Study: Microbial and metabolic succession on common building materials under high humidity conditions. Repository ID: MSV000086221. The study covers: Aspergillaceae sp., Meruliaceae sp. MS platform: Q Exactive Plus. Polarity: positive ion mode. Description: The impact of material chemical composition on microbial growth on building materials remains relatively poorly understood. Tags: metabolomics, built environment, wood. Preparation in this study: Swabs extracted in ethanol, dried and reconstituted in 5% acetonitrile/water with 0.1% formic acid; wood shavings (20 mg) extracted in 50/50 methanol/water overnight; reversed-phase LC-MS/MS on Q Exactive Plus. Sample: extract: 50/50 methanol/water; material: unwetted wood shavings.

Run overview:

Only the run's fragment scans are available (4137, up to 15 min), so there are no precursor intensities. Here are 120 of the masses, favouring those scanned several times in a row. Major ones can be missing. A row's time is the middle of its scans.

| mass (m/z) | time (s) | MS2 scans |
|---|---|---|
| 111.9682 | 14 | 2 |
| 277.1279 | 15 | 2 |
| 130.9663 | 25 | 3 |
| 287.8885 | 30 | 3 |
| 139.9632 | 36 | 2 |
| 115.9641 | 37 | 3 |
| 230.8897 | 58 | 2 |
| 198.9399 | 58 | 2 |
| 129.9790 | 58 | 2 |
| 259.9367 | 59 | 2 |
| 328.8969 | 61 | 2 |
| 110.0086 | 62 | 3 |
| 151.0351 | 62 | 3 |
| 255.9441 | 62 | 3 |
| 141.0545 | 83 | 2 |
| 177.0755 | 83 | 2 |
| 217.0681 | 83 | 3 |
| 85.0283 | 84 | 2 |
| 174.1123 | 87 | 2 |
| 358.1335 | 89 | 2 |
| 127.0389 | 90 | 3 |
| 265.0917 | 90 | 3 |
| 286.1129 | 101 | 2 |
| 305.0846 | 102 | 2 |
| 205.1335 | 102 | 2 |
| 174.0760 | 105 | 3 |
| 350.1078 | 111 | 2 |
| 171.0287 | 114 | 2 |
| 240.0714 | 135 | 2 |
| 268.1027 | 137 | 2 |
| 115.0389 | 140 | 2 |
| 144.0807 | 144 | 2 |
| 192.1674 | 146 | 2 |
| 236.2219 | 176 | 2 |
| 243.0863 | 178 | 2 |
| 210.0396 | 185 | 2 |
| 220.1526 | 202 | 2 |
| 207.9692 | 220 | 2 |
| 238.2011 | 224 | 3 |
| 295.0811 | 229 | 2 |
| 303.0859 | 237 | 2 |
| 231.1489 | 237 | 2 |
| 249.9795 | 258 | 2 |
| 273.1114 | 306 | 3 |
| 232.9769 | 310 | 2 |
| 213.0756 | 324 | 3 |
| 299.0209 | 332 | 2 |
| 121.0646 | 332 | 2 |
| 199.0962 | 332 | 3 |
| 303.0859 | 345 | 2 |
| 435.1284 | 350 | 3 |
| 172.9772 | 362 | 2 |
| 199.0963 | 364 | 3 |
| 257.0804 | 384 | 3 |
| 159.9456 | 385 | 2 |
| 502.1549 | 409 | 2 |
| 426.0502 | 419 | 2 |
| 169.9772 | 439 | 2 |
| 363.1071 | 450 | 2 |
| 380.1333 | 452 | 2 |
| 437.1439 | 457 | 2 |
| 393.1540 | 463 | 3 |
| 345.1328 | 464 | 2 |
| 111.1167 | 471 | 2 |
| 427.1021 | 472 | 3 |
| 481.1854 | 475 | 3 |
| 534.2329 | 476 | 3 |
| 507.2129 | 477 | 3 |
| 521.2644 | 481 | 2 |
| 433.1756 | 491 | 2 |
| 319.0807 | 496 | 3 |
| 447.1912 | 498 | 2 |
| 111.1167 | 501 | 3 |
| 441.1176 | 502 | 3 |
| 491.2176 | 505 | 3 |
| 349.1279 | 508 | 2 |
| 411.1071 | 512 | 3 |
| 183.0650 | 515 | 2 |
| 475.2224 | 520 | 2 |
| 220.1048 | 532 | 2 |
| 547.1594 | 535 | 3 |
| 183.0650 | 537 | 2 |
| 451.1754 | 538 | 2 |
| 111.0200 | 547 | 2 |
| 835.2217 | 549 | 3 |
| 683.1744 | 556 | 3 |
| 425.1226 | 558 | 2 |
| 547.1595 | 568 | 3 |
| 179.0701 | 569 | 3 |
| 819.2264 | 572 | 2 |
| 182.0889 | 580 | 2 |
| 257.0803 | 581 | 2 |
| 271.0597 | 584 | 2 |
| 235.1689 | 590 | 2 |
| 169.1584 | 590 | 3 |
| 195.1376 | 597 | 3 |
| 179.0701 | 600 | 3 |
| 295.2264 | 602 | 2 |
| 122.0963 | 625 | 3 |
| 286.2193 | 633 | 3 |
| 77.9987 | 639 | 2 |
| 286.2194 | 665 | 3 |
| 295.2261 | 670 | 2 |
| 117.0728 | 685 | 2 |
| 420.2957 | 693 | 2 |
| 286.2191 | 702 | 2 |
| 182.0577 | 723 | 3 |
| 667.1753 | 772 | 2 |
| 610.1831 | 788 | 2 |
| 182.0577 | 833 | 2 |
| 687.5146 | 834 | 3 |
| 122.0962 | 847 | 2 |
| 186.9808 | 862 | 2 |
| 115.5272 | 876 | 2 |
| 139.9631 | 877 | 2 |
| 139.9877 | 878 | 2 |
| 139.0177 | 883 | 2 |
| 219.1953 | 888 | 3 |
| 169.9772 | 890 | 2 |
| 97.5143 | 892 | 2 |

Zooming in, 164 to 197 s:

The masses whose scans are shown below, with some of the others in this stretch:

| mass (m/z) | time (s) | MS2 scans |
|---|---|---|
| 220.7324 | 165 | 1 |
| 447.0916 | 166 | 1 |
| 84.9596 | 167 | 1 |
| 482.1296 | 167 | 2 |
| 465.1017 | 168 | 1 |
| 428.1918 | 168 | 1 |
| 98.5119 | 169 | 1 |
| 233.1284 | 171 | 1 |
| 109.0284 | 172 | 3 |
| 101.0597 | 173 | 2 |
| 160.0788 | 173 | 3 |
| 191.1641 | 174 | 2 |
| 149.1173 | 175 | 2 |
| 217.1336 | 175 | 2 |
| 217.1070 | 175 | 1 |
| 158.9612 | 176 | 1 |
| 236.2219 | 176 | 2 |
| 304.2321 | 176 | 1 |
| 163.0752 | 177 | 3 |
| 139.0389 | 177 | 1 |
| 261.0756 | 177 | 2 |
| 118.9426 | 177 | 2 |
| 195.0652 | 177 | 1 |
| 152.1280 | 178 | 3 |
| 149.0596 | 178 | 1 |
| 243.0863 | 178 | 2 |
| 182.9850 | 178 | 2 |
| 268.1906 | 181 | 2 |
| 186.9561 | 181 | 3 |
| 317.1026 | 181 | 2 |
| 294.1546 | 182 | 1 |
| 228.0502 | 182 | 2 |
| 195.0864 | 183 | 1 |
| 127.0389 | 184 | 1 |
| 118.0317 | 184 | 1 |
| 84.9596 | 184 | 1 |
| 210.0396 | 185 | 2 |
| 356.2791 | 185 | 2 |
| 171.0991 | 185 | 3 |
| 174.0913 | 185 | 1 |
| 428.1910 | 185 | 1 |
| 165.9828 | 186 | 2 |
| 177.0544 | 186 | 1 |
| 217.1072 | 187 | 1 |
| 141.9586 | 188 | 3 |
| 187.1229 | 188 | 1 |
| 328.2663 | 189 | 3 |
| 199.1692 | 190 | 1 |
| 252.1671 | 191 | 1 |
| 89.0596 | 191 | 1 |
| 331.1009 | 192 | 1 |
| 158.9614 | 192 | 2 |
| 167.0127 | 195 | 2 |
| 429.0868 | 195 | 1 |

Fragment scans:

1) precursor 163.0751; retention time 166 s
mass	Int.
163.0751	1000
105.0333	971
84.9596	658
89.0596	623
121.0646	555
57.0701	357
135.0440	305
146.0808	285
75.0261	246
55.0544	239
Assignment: Ion formula C10H11O2+; adduct and structure open. May be an in-source fragment. Confidence 1.00.
Peaks:
163.0751 precursor
135.0440 C8H7O2+ loss of C2H4
121.0646 C8H9O+ loss of C2H2O
105.0333 C7H5O+ loss of C3H6O
55.0544 C4H7+

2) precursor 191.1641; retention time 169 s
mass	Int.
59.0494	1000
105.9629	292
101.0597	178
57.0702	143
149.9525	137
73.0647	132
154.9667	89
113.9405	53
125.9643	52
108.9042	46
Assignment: Ion C10H23O3+, likely [M+H]+ of C10H22O3; structure open. Confidence 0.81. Class: Organooxygen compounds.
Peaks:
101.0597 C5H9O2+
73.0647 C4H9O+
59.0494 C3H7O+
57.0702 C4H9+
Chance of each structure for C10H22O3 [M+H]+:
1-(1-butoxypropan-2-yloxy)propan-2-ol, CCCCOCC(C)OCC(C)O: 18%
2-(2-butoxypropoxy)propan-1-ol, CCCCOC(C)COC(C)CO: 5%
none of these: 77%

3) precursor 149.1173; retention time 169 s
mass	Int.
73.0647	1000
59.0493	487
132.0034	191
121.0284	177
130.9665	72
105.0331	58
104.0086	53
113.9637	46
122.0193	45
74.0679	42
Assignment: Ion C7H17O3+, likely [M+H]+ of C7H16O3; structure open. Confidence 0.97. Class: Organooxygen compounds.
Peaks:
73.0647 C4H9O+ loss of C3H8O2
59.0493 C3H7O+ loss of C4H10O2

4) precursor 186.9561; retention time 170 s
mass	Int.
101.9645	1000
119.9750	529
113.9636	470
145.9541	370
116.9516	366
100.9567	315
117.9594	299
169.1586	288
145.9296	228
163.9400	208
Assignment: Likely inorganic or metal-containing ion. Confidence 0.80.

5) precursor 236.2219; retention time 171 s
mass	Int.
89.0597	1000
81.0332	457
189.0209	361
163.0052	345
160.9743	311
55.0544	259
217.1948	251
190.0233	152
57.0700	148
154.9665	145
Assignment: Best ion formula, uncertain: C12H30NO3+.

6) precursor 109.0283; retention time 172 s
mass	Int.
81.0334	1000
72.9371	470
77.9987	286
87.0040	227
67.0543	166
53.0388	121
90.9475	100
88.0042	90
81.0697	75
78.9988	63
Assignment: Ion formula C6H5O2+; adduct and structure open. May be an in-source fragment.

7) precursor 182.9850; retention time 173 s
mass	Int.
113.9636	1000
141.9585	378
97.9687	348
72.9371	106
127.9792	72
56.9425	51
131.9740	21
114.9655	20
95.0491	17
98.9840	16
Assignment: Likely inorganic or metal-containing ion. Confidence 0.80.

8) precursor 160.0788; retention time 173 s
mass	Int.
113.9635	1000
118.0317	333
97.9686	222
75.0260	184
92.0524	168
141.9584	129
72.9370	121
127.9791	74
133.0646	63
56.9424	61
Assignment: Losses from the precursor: C3H6 to 118.0317.

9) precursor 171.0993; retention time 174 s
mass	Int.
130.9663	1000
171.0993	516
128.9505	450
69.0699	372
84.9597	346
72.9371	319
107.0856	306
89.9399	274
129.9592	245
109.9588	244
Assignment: Ion formula C7H16NaO3+; adduct and structure open. Another ion of the same compound would help confirm this. Much of the strong signal is not assigned to this ion.

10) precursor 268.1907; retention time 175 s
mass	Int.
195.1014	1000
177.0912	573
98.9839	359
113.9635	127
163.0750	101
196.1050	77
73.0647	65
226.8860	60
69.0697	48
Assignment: Ion formula C15H26NO3+; adduct and structure open. Much of the strong signal is not assigned to this ion.

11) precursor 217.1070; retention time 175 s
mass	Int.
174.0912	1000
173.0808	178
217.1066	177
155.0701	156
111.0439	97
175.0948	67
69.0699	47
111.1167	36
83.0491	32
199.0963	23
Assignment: Ion formula C10H17O5+; adduct and structure open. This scan alone may not settle the call. Much of the strong signal is not assigned to this ion.

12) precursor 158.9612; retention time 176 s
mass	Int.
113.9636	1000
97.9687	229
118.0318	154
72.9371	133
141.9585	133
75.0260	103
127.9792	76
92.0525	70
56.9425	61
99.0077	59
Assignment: Likely inorganic or metal-containing ion. Confidence 0.80.

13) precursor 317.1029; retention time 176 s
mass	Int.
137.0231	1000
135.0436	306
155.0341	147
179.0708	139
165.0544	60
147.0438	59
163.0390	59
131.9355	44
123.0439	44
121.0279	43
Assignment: Ion C17H17O6+, likely [M+H]+ of C17H16O6; structure open. Confidence 0.88.
Peaks:
179.0708 C10H11O3+
165.0544 C9H9O3+
163.0390 C9H7O3+
155.0341 C7H7O4+
147.0438 C9H7O2+
137.0231 C7H5O3+
135.0436 C8H7O2+
123.0439 C7H7O2+
121.0279 C7H5O2+

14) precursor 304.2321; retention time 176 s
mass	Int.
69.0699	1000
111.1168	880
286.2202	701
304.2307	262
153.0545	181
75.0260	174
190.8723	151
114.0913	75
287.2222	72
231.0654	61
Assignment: Low-mass fragments fit 114.0913 C6H12NO+, 111.1168 C8H15+, 69.0699 C5H9+.

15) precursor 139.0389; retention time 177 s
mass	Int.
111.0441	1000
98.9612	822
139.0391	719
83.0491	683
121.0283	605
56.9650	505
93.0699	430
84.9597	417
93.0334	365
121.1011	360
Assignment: Ion formula C7H7O3+; adduct and structure open.

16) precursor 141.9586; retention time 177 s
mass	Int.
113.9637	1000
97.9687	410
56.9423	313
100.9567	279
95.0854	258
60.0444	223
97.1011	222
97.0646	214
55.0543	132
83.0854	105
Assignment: Likely iron adduct ion: FeC3H4NO2+. Confidence 0.97.

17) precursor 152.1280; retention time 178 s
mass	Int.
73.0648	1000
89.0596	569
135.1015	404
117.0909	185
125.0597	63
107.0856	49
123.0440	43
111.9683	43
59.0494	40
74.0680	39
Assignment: Tentatively 2-(2-Ethoxyethoxy)ethanol, CCOCCOCCO (C6H14O3, [M+NH4]+). Confidence 0.54.
Peaks:
135.1015 C6H15O3+ loss of NH3
117.0909 C6H13O2+ loss of H2O + NH3
89.0596 C4H9O2+
73.0648 C4H9O+
Chance of each structure for C6H14O3 [M+NH4]+:
2-(2-Ethoxyethoxy)ethanol, CCOCCOCCO: 54%
none of these: 46%

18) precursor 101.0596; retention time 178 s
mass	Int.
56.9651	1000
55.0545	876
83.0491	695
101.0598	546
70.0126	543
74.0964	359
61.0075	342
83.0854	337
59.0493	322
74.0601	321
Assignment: Ion C5H9O2+, likely [M+H]+ of C5H8O2; structure open.

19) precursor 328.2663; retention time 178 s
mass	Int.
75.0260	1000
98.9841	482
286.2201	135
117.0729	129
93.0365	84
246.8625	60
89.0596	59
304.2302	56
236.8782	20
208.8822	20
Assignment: Losses from the precursor: C3H6 to 286.2201. Low-mass fragments fit 89.0596 C4H9O2+.

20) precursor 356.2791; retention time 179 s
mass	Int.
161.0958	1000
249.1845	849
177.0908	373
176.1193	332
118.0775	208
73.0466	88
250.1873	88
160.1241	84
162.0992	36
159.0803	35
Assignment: Tentatively 1,4-bis(2-tert-butylperoxypropan-2-yl)benzene, CC(C)(C)OOC(C)(C)c1ccc(C(C)(C)OOC(C)(C)C)cc1 (C20H34O4, [M+NH4]+). Confidence 0.57.
Peaks:
177.0908 C11H13O2+
176.1193 C12H16O+•
161.0958 C11H13O+
118.0775 C9H10+•
Chance of each structure for C20H34O4 [M+NH4]+:
1,4-bis(2-tert-butylperoxypropan-2-yl)benzene, CC(C)(C)OOC(C)(C)c1ccc(C(C)(C)OOC(C)(C)C)cc1: 57%
none of these: 43%

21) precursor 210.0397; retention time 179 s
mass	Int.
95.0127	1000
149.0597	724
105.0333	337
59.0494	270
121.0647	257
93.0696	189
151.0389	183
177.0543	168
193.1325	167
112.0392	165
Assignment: Best ion formula, uncertain: C9H8NO5+.

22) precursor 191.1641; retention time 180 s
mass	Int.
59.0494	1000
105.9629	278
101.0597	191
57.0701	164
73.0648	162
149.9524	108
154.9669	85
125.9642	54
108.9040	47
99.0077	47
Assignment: Ion C10H23O3+, likely [M+H]+ of C10H22O3; structure open. Confidence 0.81.
Peaks:
101.0597 C5H9O2+
73.0648 C4H9O+
59.0494 C3H7O+
57.0701 C4H9+
Chance of each structure for C10H22O3 [M+H]+:
1-(1-butoxypropan-2-yloxy)propan-2-ol, CCCCOCC(C)OCC(C)O: 18%
2-(2-butoxypropoxy)propan-1-ol, CCCCOC(C)COC(C)CO: 5%
none of these: 77%

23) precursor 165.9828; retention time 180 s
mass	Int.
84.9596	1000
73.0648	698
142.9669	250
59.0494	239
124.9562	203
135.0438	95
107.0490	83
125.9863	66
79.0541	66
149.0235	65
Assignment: Likely inorganic or metal-containing ion. Confidence 0.80.

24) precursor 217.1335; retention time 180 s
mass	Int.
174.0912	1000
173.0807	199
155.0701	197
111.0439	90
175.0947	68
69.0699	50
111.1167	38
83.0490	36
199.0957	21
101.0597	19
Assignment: Ion C13H17N2O+, likely [M+H]+ of C13H16N2O; structure open. Confidence 0.98.
Peaks:
174.0912 C11H12NO+ loss of C2H5N
69.0699 C5H9+

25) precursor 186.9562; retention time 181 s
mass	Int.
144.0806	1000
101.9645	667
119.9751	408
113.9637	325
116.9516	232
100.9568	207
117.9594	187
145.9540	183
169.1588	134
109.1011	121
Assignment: Likely inorganic or metal-containing ion. Confidence 0.80.

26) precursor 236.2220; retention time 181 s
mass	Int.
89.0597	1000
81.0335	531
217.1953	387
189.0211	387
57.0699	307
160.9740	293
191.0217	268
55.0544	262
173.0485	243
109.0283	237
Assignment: Best ion formula, uncertain: C12H30NO3+.

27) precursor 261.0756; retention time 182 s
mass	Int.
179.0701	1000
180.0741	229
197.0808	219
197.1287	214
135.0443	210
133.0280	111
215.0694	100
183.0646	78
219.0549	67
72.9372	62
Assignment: Best ion formula, uncertain: C14H13O5+. Confidence 0.81.
Peaks:
215.0694 C13H11O3+ loss of CH2O2
179.0701 C10H11O3+ loss of C4H2O2
135.0443 C8H7O2+
133.0280 C8H5O2+

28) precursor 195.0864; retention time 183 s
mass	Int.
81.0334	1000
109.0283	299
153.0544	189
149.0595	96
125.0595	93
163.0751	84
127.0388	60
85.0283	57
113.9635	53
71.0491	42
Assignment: Ion C7H15O6+, likely [M+H]+ of C7H14O6; structure open. Confidence 0.98. Class: Organooxygen compounds.
Peaks:
127.0388 C6H7O3+
109.0283 C6H5O2+
85.0283 C4H5O2+
81.0334 C5H5O+
71.0491 C4H7O+
Chance of each structure for C7H14O6 [M+H]+:
Quebrachitol, COC1C(O)C(O)C(O)C(O)C1O: 21%
none of these: 79%

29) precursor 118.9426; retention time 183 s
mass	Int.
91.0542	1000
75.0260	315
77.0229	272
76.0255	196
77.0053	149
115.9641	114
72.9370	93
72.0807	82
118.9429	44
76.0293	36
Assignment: No annotation.

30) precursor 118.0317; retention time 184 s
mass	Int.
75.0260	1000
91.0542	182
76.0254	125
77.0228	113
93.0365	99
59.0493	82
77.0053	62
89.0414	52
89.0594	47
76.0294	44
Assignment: Likely aluminium adduct ion: AlC2H7N2O2+. Confidence 0.63.

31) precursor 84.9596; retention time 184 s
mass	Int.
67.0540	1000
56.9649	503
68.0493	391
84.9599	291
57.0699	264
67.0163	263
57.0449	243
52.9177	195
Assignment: Losses from the precursor: CO to 56.9649.

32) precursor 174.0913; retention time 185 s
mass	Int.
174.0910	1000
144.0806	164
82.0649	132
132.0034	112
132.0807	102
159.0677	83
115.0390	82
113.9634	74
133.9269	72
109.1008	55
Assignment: Best ion formula, uncertain: C11H12NO+.

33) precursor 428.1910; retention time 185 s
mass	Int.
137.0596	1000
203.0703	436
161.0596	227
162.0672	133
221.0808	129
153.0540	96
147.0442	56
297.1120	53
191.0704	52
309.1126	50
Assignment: Ion C20H30NO9+, likely [M+NH4]+ of C20H26O9; structure open. Confidence 0.99.
Peaks:
309.1126 C19H17O4+
297.1120 C18H17O4+
221.0808 C12H13O4+
203.0703 C12H11O3+
191.0704 C11H11O3+
162.0672 C10H10O2+•
161.0596 C10H9O2+
153.0540 C8H9O3+
147.0442 C9H7O2+
137.0596 C8H9O2+
Chance of each structure for C20H26O9 [M+NH4]+:
COc1cc(C(O)C(CO)Oc2ccc(C(O)C(O)CO)cc2OC)ccc1O: 49%
none of these: 51%

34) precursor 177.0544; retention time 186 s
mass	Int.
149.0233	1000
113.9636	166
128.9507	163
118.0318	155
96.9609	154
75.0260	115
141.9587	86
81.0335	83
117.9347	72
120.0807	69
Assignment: Best ion formula, uncertain: C10H9O3+. May be an in-source fragment. Confidence 0.78.
Peaks:
149.0233 C8H5O3+ loss of C2H4
81.0335 C5H5O+ loss of C5H4O2

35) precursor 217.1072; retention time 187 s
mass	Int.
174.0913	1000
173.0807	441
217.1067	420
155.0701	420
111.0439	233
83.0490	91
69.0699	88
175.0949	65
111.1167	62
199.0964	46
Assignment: Ion formula C10H17O5+; adduct and structure open. This scan alone may not settle the call. Confidence 0.97.
Peaks:
217.1067 precursor
199.0964 C10H15O4+ loss of H2O
173.0807 C8H13O4+ loss of C2H4O
155.0701 C8H11O3+ loss of C2H6O2
111.1167 C8H15+
111.0439 C6H7O2+
83.0490 C5H7O+
69.0699 C5H9+

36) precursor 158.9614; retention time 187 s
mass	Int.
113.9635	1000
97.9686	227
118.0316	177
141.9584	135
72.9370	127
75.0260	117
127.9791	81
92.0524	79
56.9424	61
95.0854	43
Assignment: Likely salt cluster ion. Confidence 0.80.

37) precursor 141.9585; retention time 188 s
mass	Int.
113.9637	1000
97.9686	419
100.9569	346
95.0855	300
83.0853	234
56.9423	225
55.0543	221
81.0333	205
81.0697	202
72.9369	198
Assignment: Likely iron adduct ion: FeC3H4NO2+. Confidence 0.97.

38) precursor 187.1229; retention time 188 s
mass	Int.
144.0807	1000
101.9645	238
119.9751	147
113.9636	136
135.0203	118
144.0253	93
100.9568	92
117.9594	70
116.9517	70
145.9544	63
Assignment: Ion C12H15N2+, likely [M+H]+ of C12H14N2; structure open. Confidence 0.82.
Peaks:
144.0807 C10H10N+ loss of C2H5N

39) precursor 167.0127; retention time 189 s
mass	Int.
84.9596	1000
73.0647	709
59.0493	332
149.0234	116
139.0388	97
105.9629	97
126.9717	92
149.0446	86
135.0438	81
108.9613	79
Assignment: Low-mass fragments fit 59.0493 C3H7O+.

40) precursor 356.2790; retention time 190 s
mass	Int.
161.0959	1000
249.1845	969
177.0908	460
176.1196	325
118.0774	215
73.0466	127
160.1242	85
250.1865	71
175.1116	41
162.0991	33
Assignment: Tentatively 1,4-bis(2-tert-butylperoxypropan-2-yl)benzene, CC(C)(C)OOC(C)(C)c1ccc(C(C)(C)OOC(C)(C)C)cc1 (C20H34O4, [M+NH4]+). Confidence 0.57.
Peaks:
177.0908 C11H13O2+
176.1196 C12H16O+•
175.1116 C12H15O+
161.0959 C11H13O+
118.0774 C9H10+•
Chance of each structure for C20H34O4 [M+NH4]+:
1,4-bis(2-tert-butylperoxypropan-2-yl)benzene, CC(C)(C)OOC(C)(C)c1ccc(C(C)(C)OOC(C)(C)C)cc1: 57%
none of these: 43%

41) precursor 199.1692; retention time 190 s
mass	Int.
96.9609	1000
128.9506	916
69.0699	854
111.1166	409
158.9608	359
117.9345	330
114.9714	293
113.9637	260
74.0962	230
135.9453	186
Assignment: Ion C12H23O2+, likely [M+H]+ of C12H22O2; structure open. Much of the strong signal is not assigned to this ion.

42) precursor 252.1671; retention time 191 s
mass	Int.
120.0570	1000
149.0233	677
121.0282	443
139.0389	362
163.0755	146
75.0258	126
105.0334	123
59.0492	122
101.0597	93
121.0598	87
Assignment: Low-mass fragments fit 101.0597 C5H9O2+, 59.0492 C3H7O+.

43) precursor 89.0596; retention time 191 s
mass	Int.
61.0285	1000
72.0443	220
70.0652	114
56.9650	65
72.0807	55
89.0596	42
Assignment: Losses from the precursor: C2H4 to 61.0285. Low-mass fragments fit 61.0285 C2H5O2+.

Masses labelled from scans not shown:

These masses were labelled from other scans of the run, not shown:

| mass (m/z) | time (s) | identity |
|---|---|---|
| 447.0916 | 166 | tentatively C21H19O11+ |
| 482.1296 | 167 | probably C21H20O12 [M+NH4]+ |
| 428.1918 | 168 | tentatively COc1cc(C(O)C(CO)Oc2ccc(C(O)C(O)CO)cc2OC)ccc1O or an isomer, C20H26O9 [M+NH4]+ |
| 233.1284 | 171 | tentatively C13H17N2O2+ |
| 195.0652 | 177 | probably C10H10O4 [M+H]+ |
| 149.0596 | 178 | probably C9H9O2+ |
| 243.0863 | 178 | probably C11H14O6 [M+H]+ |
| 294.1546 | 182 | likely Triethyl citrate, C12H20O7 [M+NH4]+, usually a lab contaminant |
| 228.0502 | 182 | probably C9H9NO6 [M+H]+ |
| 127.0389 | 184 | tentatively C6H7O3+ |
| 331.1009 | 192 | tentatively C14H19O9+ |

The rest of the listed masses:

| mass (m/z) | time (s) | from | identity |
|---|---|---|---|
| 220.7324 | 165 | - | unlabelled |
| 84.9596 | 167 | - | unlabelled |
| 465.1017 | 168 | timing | probably [M+H]+ of the molecule that gives 482.1296 (C21H20O12) |
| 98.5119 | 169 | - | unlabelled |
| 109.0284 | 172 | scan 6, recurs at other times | probably C6H5O2+ (perhaps background, or a peak's tail) |
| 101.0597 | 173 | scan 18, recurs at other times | probably C5H8O2 [M+H]+ (perhaps background, or a peak's tail) |
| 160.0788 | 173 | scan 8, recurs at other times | unlabelled (perhaps background, or a peak's tail) |
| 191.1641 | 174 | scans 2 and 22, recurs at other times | probably C10H22O3 [M+H]+ (perhaps background, or a peak's tail) |
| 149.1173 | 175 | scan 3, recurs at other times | probably C7H16O3 [M+H]+ (perhaps background, or a peak's tail) |
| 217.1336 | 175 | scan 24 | probably C13H16N2O [M+H]+ |
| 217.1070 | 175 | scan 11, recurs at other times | probably C10H17O5+ (the spectrum may be mixed) (perhaps background, or a peak's tail) |
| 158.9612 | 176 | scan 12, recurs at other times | probably an inorganic or metal-containing ion (perhaps background, or a peak's tail) |
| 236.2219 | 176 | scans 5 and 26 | tentatively C12H30NO3+ |
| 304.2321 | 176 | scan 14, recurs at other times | unlabelled (perhaps background, or a peak's tail) |
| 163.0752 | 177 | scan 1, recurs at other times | C10H11O2+ (perhaps background, or a peak's tail) |
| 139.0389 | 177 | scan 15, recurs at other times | probably C7H7O3+ (perhaps background, or a peak's tail) |
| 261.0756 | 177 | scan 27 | tentatively C14H13O5+ |
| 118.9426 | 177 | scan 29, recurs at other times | unlabelled (perhaps background, or a peak's tail) |
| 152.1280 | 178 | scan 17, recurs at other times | tentatively 2-(2-Ethoxyethoxy)ethanol, C6H14O3 [M+NH4]+, usually a lab contaminant (perhaps background, or a peak's tail) |
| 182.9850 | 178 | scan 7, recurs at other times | probably an inorganic or metal-containing ion (perhaps background, or a peak's tail) |
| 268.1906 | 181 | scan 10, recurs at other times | probably C15H26NO3+ (the spectrum may be mixed) (perhaps background, or a peak's tail) |
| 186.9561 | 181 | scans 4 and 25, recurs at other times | probably an inorganic or metal-containing ion (perhaps background, or a peak's tail) |
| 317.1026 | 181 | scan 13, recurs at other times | probably C17H16O6 [M+H]+ (perhaps background, or a peak's tail) |
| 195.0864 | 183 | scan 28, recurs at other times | probably C7H14O6 [M+H]+ (perhaps background, or a peak's tail) |
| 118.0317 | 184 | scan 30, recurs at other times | probably an aluminium adduct ion (perhaps background, or a peak's tail) |
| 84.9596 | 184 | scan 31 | unlabelled |
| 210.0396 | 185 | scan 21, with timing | probably [M+H-H2O]+ of the molecule that gives 228.0502 (C9H9NO6) |
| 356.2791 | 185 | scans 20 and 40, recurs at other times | tentatively 1,4-bis(2-tert-butylperoxypropan-2-yl)benzene, C20H34O4 [M+NH4]+, usually a lab contaminant (perhaps background, or a peak's tail) |
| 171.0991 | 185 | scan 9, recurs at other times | probably C7H16NaO3+ (the spectrum may be mixed) (perhaps background, or a peak's tail) |
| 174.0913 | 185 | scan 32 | tentatively C11H12NO+ |
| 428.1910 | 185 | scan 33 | probably C20H26O9 [M+NH4]+ |
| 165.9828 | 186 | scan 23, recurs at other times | probably an inorganic or metal-containing ion (perhaps background, or a peak's tail) |
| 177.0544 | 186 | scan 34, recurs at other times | tentatively C10H9O3+ (perhaps background, or a peak's tail) |
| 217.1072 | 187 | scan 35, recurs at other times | probably C10H17O5+ (perhaps background, or a peak's tail) |
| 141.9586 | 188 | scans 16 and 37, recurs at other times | probably an iron adduct ion (perhaps background, or a peak's tail) |
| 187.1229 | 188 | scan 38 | probably C12H14N2 [M+H]+ |
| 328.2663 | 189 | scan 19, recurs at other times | unlabelled (perhaps background, or a peak's tail) |
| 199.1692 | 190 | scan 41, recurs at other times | probably C12H22O2 [M+H]+ (the spectrum may be mixed) (perhaps background, or a peak's tail) |
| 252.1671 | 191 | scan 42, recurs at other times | unlabelled (perhaps background, or a peak's tail) |
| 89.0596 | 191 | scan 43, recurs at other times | unlabelled (perhaps background, or a peak's tail) |
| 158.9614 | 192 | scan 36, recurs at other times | probably a salt cluster ion (perhaps background, or a peak's tail) |
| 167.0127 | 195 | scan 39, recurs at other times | unlabelled (perhaps background, or a peak's tail) |
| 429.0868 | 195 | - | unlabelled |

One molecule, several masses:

- At 167 s, 2 masses probably come from one molecule, C21H20O12: 482.1296 [M+NH4]+ and 465.1017 [M+H]+.
- At 182 s, 2 masses probably come from one molecule, C9H9NO6: 228.0502 [M+H]+ and 210.0396 [M+H-H2O]+.